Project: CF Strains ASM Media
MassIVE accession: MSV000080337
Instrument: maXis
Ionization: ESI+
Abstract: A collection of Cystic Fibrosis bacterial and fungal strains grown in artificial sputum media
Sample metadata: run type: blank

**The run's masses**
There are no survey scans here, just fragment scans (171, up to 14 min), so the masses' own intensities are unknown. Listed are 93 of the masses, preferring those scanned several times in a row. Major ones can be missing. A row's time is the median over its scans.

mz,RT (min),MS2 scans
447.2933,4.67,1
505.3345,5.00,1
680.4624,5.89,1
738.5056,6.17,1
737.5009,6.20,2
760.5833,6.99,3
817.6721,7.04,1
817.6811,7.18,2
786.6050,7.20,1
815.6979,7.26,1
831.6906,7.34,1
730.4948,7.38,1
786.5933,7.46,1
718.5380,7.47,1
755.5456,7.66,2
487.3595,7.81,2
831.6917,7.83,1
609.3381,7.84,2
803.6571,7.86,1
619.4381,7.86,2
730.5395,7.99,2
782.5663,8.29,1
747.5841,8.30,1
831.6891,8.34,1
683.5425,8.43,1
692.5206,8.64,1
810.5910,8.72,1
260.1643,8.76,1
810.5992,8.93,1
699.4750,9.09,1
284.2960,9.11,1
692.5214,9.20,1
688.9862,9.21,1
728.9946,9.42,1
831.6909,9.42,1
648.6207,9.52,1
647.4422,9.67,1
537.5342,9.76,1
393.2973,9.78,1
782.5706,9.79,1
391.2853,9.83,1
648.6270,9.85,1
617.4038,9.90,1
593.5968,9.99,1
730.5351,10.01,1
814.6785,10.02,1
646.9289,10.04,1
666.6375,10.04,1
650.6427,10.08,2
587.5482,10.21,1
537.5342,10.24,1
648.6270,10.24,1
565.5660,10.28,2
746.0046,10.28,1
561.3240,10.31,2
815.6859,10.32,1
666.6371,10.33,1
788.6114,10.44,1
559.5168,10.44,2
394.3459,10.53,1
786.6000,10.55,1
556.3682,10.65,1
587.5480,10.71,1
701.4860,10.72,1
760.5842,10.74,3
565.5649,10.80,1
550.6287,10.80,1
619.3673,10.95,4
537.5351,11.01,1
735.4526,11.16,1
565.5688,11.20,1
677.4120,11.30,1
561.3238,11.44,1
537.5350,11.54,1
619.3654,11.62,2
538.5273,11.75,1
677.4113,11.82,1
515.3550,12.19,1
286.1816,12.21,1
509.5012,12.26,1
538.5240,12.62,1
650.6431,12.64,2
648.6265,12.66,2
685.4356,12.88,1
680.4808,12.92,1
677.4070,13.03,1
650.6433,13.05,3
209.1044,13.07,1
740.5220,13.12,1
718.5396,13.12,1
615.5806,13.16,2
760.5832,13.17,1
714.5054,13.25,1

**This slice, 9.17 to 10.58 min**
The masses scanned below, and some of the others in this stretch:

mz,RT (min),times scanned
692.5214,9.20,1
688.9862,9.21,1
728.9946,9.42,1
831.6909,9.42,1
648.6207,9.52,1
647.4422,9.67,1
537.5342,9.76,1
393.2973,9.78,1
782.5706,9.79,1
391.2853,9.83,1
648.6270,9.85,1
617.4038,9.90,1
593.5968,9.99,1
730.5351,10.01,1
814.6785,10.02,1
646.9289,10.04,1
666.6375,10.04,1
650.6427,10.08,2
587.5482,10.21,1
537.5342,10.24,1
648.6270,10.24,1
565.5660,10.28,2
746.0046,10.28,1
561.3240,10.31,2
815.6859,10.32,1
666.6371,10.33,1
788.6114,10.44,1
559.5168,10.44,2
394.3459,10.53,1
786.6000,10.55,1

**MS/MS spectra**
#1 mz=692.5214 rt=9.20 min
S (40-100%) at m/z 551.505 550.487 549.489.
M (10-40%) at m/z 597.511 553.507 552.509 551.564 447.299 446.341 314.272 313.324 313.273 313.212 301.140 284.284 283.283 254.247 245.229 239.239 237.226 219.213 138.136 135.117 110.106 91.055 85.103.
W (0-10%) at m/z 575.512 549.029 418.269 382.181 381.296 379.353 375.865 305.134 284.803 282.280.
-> Tentative composition C37H75NO8P+. Class: Glycerophospholipids.
Annotated peaks: 551.505 C35H67O4+ loss of C2H8NO4P; 549.489 C35H65O4+; 446.341 C24H49NO4P+; 418.269 C21H41NO5P+; 314.272 C18H36NO3+; 313.273 C19H37O3+; 313.212 C14H34O5P+; 301.140 C11H26O7P+; 282.280 C18H36NO+; 254.247 C16H32NO+; 245.229 C18H29+; 135.117 C10H15+; 91.055 C7H7+

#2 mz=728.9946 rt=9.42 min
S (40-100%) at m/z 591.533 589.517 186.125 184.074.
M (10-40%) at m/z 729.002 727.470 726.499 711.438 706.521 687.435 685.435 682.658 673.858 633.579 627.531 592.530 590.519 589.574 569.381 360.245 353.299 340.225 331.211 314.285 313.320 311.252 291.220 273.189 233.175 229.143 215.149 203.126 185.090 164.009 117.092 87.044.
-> Small ions: 117.092 C6H13O2+, 87.044 C4H7O2+.

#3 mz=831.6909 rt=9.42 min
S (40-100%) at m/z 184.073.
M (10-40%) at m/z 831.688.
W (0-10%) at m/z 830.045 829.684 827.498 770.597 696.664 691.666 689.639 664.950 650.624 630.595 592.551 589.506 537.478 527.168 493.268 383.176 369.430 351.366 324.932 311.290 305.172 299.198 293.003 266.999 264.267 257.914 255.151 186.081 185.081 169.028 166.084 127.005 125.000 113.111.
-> Tentative composition C47H96N2O7P+. This scan alone may not settle the call.
Annotated peaks: 650.624 C45H80NO+; 630.595 C38H81NO3P+; 264.267 C18H34N+; 185.081 C9H13O4+; 125.000 C2H6O4P+

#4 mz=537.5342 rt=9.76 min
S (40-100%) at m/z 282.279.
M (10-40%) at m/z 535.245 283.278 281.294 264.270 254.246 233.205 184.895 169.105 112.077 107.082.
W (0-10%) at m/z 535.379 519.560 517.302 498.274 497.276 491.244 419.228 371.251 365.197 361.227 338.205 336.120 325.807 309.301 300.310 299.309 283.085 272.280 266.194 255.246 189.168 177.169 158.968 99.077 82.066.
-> Small ions: 82.066 C5H8N+. Tentative formulas, best first: C34H69N2O2+, score 0.22.

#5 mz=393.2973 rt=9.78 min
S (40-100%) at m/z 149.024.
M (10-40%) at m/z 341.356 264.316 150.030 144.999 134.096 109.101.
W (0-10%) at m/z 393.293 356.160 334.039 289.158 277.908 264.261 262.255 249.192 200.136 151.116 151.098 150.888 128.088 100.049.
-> Tentative composition C22H42NaO4+. This scan alone may not settle the call.

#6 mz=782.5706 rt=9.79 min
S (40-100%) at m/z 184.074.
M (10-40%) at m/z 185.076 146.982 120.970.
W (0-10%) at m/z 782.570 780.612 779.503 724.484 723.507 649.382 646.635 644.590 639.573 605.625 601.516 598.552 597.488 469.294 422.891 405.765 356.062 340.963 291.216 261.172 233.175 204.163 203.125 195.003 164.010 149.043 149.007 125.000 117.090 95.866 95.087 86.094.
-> Likely the lipid PC 36:4 (C44H80NO8P, [M+H]+).
Annotated peaks: 782.570 C44H81NO8P+ (precursor); 639.573 C43H75O3+ loss of CH6NO5P; 605.625 C41H81O2+ loss of C3NO6P; 469.294 C22H46O8P+; 291.216 C15H31O5+; 261.172 C13H25O5+; 233.175 C12H25O4+; 164.010 C4H7NO4P+; 149.043 C5H9O5+; 125.000 C2H6O4P+; 117.090 C6H13O2+

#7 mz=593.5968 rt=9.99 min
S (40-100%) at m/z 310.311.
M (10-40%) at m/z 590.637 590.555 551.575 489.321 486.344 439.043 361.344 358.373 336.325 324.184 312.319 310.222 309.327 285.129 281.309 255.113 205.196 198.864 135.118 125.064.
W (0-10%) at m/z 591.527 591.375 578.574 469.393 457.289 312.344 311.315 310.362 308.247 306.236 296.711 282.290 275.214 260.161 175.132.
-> Tentative composition C38H77N2O2+.
Structure candidates for C38H76N2O2 [M+H]+, most likely first: CCCCCCCCCCCCCCCCCC(=O)NCCNC(=O)CCCCCCCCCCCCCCCCC: 0.38; CC(C)CCCCCCCCCCCCCCC(=O)NCCNC(=O)CCCCCCCCCCCCCCC(C)C: 0.07; none of these: 0.55
Annotated peaks: 551.575 C37H75O2+ loss of CH2N2; 336.325 C22H42NO+; 310.311 C20H40NO+; 309.327 C20H41N2+; 205.196 C15H25+; 135.118 C10H15+

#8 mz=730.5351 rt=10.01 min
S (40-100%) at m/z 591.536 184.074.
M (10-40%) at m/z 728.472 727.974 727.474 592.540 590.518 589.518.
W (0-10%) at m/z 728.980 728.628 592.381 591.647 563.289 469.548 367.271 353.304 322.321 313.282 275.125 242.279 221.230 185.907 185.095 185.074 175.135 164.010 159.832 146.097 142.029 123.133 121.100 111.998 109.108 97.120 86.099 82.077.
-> Tentative composition C40H77NO8P+. Class: Glycerophospholipids.
Annotated peaks: 591.536 C38H71O4+ loss of C2H6NO4P; 589.518 C38H69O4+ loss of C2H8NO4P; 353.304 C22H41O3+; 275.125 C9H24O7P+; 164.010 C4H7NO4P+; 146.097 C10H12N+; 121.100 C9H13+

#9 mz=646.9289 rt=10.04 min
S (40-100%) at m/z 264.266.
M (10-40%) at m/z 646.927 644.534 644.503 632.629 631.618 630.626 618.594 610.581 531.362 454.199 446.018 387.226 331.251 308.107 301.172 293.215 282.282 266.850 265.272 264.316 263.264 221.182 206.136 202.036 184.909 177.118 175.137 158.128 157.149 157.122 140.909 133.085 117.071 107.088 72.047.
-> Small ions: 158.128 C7H16N3O+, 117.071 C9H9+.

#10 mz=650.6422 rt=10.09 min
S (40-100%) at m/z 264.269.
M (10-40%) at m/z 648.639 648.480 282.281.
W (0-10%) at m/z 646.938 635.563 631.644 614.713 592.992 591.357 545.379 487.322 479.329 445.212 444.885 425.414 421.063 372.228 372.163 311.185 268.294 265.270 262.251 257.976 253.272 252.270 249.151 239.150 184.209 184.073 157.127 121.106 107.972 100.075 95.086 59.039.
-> Level 3: Cer 18:1;O2/24:0 | C42H83NO3 | [M+H]+.
Annotated peaks: 282.281 C18H36NO+; 264.269 C18H34N+; 262.251 C18H32N+; 252.270 C17H34N+; 100.075 C5H10NO+; 95.086 C7H11+

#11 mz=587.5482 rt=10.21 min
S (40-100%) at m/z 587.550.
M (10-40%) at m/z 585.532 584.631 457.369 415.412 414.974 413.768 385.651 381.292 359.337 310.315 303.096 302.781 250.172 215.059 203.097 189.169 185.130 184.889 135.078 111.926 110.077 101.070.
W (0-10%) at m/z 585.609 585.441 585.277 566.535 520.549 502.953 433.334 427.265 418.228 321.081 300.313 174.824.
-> The ion is C36H72N2NaO2+. Another ion of the same compound would help confirm this.

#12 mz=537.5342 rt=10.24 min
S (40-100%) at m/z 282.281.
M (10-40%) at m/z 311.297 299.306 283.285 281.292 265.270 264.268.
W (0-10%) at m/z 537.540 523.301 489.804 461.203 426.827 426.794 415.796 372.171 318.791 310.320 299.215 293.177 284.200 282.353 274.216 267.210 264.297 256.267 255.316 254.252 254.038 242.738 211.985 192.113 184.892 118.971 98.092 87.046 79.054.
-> Ion C34H69N2O2+, likely [M+H]+ of C34H68N2O2; structure open. This scan alone may not settle the call.
Structure candidates for C34H68N2O2 [M+H]+, most likely first: N-[2-(hexadecanoylamino)ethyl]hexadecanamide, CCCCCCCCCCCCCCCC(=O)NCCNC(=O)CCCCCCCCCCCCCCC: 0.24; none of these: 0.76
Annotated peaks: 537.540 C34H69N2O2+ (precursor); 311.297 C20H39O2+; 299.306 C18H39N2O+; 282.281 C18H36NO+; 264.268 C18H34N+; 79.054 C6H7+

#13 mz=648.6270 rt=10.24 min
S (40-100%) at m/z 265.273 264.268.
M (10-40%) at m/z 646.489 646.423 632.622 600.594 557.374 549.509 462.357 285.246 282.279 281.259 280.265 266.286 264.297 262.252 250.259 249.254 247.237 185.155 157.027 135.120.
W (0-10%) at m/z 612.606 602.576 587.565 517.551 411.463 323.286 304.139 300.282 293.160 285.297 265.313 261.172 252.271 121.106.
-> Cer 18:1;O2/24:1, C42H81NO3, [M+H]+; ceramide by its class-specific fragments. Double-bond positions are not determined.
Annotated peaks: 612.606 C42H78NO+ loss of 2 H2O; 282.279 C18H36NO+; 280.265 C18H34NO+; 266.286 C18H36N+; 264.268 C18H34N+; 262.252 C18H32N+; 252.271 C17H34N+; 185.155 C11H21O2+

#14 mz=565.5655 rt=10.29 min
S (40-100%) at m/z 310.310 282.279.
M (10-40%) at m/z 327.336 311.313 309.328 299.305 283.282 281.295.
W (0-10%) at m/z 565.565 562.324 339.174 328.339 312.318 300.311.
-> Likely N-[2-(hexadecanoylamino)ethyl]octadecanamide, CCCCCCCCCCCCCCCCCC(=O)NCCNC(=O)CCCCCCCCCCCCCCC or a close isomer (C36H72N2O2, [M+H]+).
Annotated peaks: 565.565 C36H73N2O2+ (precursor); 327.336 C20H43N2O+; 310.310 C20H40NO+; 309.328 C20H41N2+; 299.305 C18H39N2O+; 282.279 C18H36NO+; 281.295 C18H37N2+

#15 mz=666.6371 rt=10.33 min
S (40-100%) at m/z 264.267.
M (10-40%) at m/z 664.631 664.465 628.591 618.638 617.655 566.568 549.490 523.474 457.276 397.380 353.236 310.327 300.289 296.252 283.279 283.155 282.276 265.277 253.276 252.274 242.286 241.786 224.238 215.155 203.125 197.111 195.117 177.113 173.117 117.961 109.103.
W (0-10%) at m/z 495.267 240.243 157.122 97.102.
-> Likely the lipid Cer 42:1;O3 (C42H83NO4, [M+H]+).

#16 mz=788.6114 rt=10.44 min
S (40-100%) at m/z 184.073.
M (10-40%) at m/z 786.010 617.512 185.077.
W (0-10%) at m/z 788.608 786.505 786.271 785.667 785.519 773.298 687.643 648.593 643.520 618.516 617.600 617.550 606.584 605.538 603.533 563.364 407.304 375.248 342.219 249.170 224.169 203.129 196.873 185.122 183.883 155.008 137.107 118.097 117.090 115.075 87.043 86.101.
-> Tentatively the lipid PC 36:1 (C44H86NO8P, [M+H]+).
Annotated peaks: 788.608 C44H87NO8P+ (precursor); 648.593 C41H78NO4+ loss of C3H9O4P; 617.600 C38H82O3P+ loss of C6H5NO5; 617.550 C40H73O4+; 603.533 C39H71O4+; 249.170 C12H25O5+; 203.129 C10H19O4+; 117.090 C6H13O2+; 115.075 C6H11O2+

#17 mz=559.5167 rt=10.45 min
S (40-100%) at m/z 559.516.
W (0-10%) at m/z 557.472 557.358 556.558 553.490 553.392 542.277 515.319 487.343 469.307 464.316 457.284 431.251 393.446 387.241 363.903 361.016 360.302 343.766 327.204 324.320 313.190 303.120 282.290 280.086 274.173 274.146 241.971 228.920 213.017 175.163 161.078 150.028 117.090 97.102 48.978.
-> The ion is C34H68N2NaO2+. Another ion of the same compound would help confirm this.

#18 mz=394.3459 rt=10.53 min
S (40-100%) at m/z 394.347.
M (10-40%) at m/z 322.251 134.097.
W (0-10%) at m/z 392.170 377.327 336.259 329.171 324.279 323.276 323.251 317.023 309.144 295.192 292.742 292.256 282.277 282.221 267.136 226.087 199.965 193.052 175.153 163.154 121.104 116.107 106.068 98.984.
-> The ion is C28H44N+. This scan alone may not settle the call.

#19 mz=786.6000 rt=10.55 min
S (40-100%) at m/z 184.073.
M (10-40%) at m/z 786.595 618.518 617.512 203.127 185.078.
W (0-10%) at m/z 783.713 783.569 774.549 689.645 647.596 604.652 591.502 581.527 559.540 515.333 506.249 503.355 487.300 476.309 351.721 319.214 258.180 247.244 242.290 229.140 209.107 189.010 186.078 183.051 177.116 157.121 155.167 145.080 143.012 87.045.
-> phosphatidylcholine; PC 36:2; C44H84NO8P; [M+H]+. Only the total of carbons and double bonds is known.
Annotated peaks: 786.595 C44H85NO8P+ (precursor); 647.596 C42H79O4+ loss of C2H6NO4P; 618.518 C35H73NO5P+ loss of C9H12O3; 617.512 C39H69O5+; 247.244 C18H31+; 203.127 C10H19O4+; 87.045 C4H7O2+

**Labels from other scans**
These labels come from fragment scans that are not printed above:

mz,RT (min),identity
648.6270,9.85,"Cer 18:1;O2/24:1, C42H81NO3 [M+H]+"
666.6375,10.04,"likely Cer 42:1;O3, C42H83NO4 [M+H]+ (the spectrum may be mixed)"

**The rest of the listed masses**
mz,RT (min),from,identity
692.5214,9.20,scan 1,tentatively C37H75NO8P+
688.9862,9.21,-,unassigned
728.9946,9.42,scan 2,unassigned
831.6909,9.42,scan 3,tentatively C47H96N2O7P+
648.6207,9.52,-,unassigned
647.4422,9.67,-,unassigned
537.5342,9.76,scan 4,unassigned
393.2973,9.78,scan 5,tentatively C22H42NaO4+
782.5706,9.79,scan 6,"likely PC 36:4, C44H80NO8P [M+H]+"
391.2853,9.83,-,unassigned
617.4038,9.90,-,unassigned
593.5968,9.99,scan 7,tentatively C38H77N2O2+
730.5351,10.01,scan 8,tentatively C40H77NO8P+
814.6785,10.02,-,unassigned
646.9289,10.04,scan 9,unassigned
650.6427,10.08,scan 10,"Cer 18:1;O2/24:0, C42H83NO3 [M+H]+"
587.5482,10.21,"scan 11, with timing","probably [M+Na]+ of the molecule that gives 565.5660 (likely N-[2-(hexadecanoylamino)ethyl]octadecanamide or an isomer), usually a lab contaminant"
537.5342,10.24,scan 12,probably C34H68N2O2 [M+H]+
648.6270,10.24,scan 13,"Cer 18:1;O2/24:1, C42H81NO3 [M+H]+"
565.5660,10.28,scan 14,"likely N-[2-(hexadecanoylamino)ethyl]octadecanamide or an isomer, C36H72N2O2 [M+H]+, usually a lab contaminant"
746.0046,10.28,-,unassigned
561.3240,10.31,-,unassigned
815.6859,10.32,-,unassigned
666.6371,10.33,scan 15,"likely Cer 42:1;O3, C42H83NO4 [M+H]+"
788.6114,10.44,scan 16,"tentatively PC 36:1, C44H86NO8P [M+H]+"
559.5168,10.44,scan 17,probably C34H68N2NaO2+
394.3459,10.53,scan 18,probably C28H44N+
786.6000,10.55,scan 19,"PC 36:2, C44H84NO8P [M+H]+"

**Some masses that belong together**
- At 10.28 min, 2 masses probably come from one molecule, likely N-[2-(hexadecanoylamino)ethyl]octadecanamide or an isomer (C36H72N2O2), usually a lab contaminant: 565.5660 [M+H]+ and 587.5482 [M+Na]+.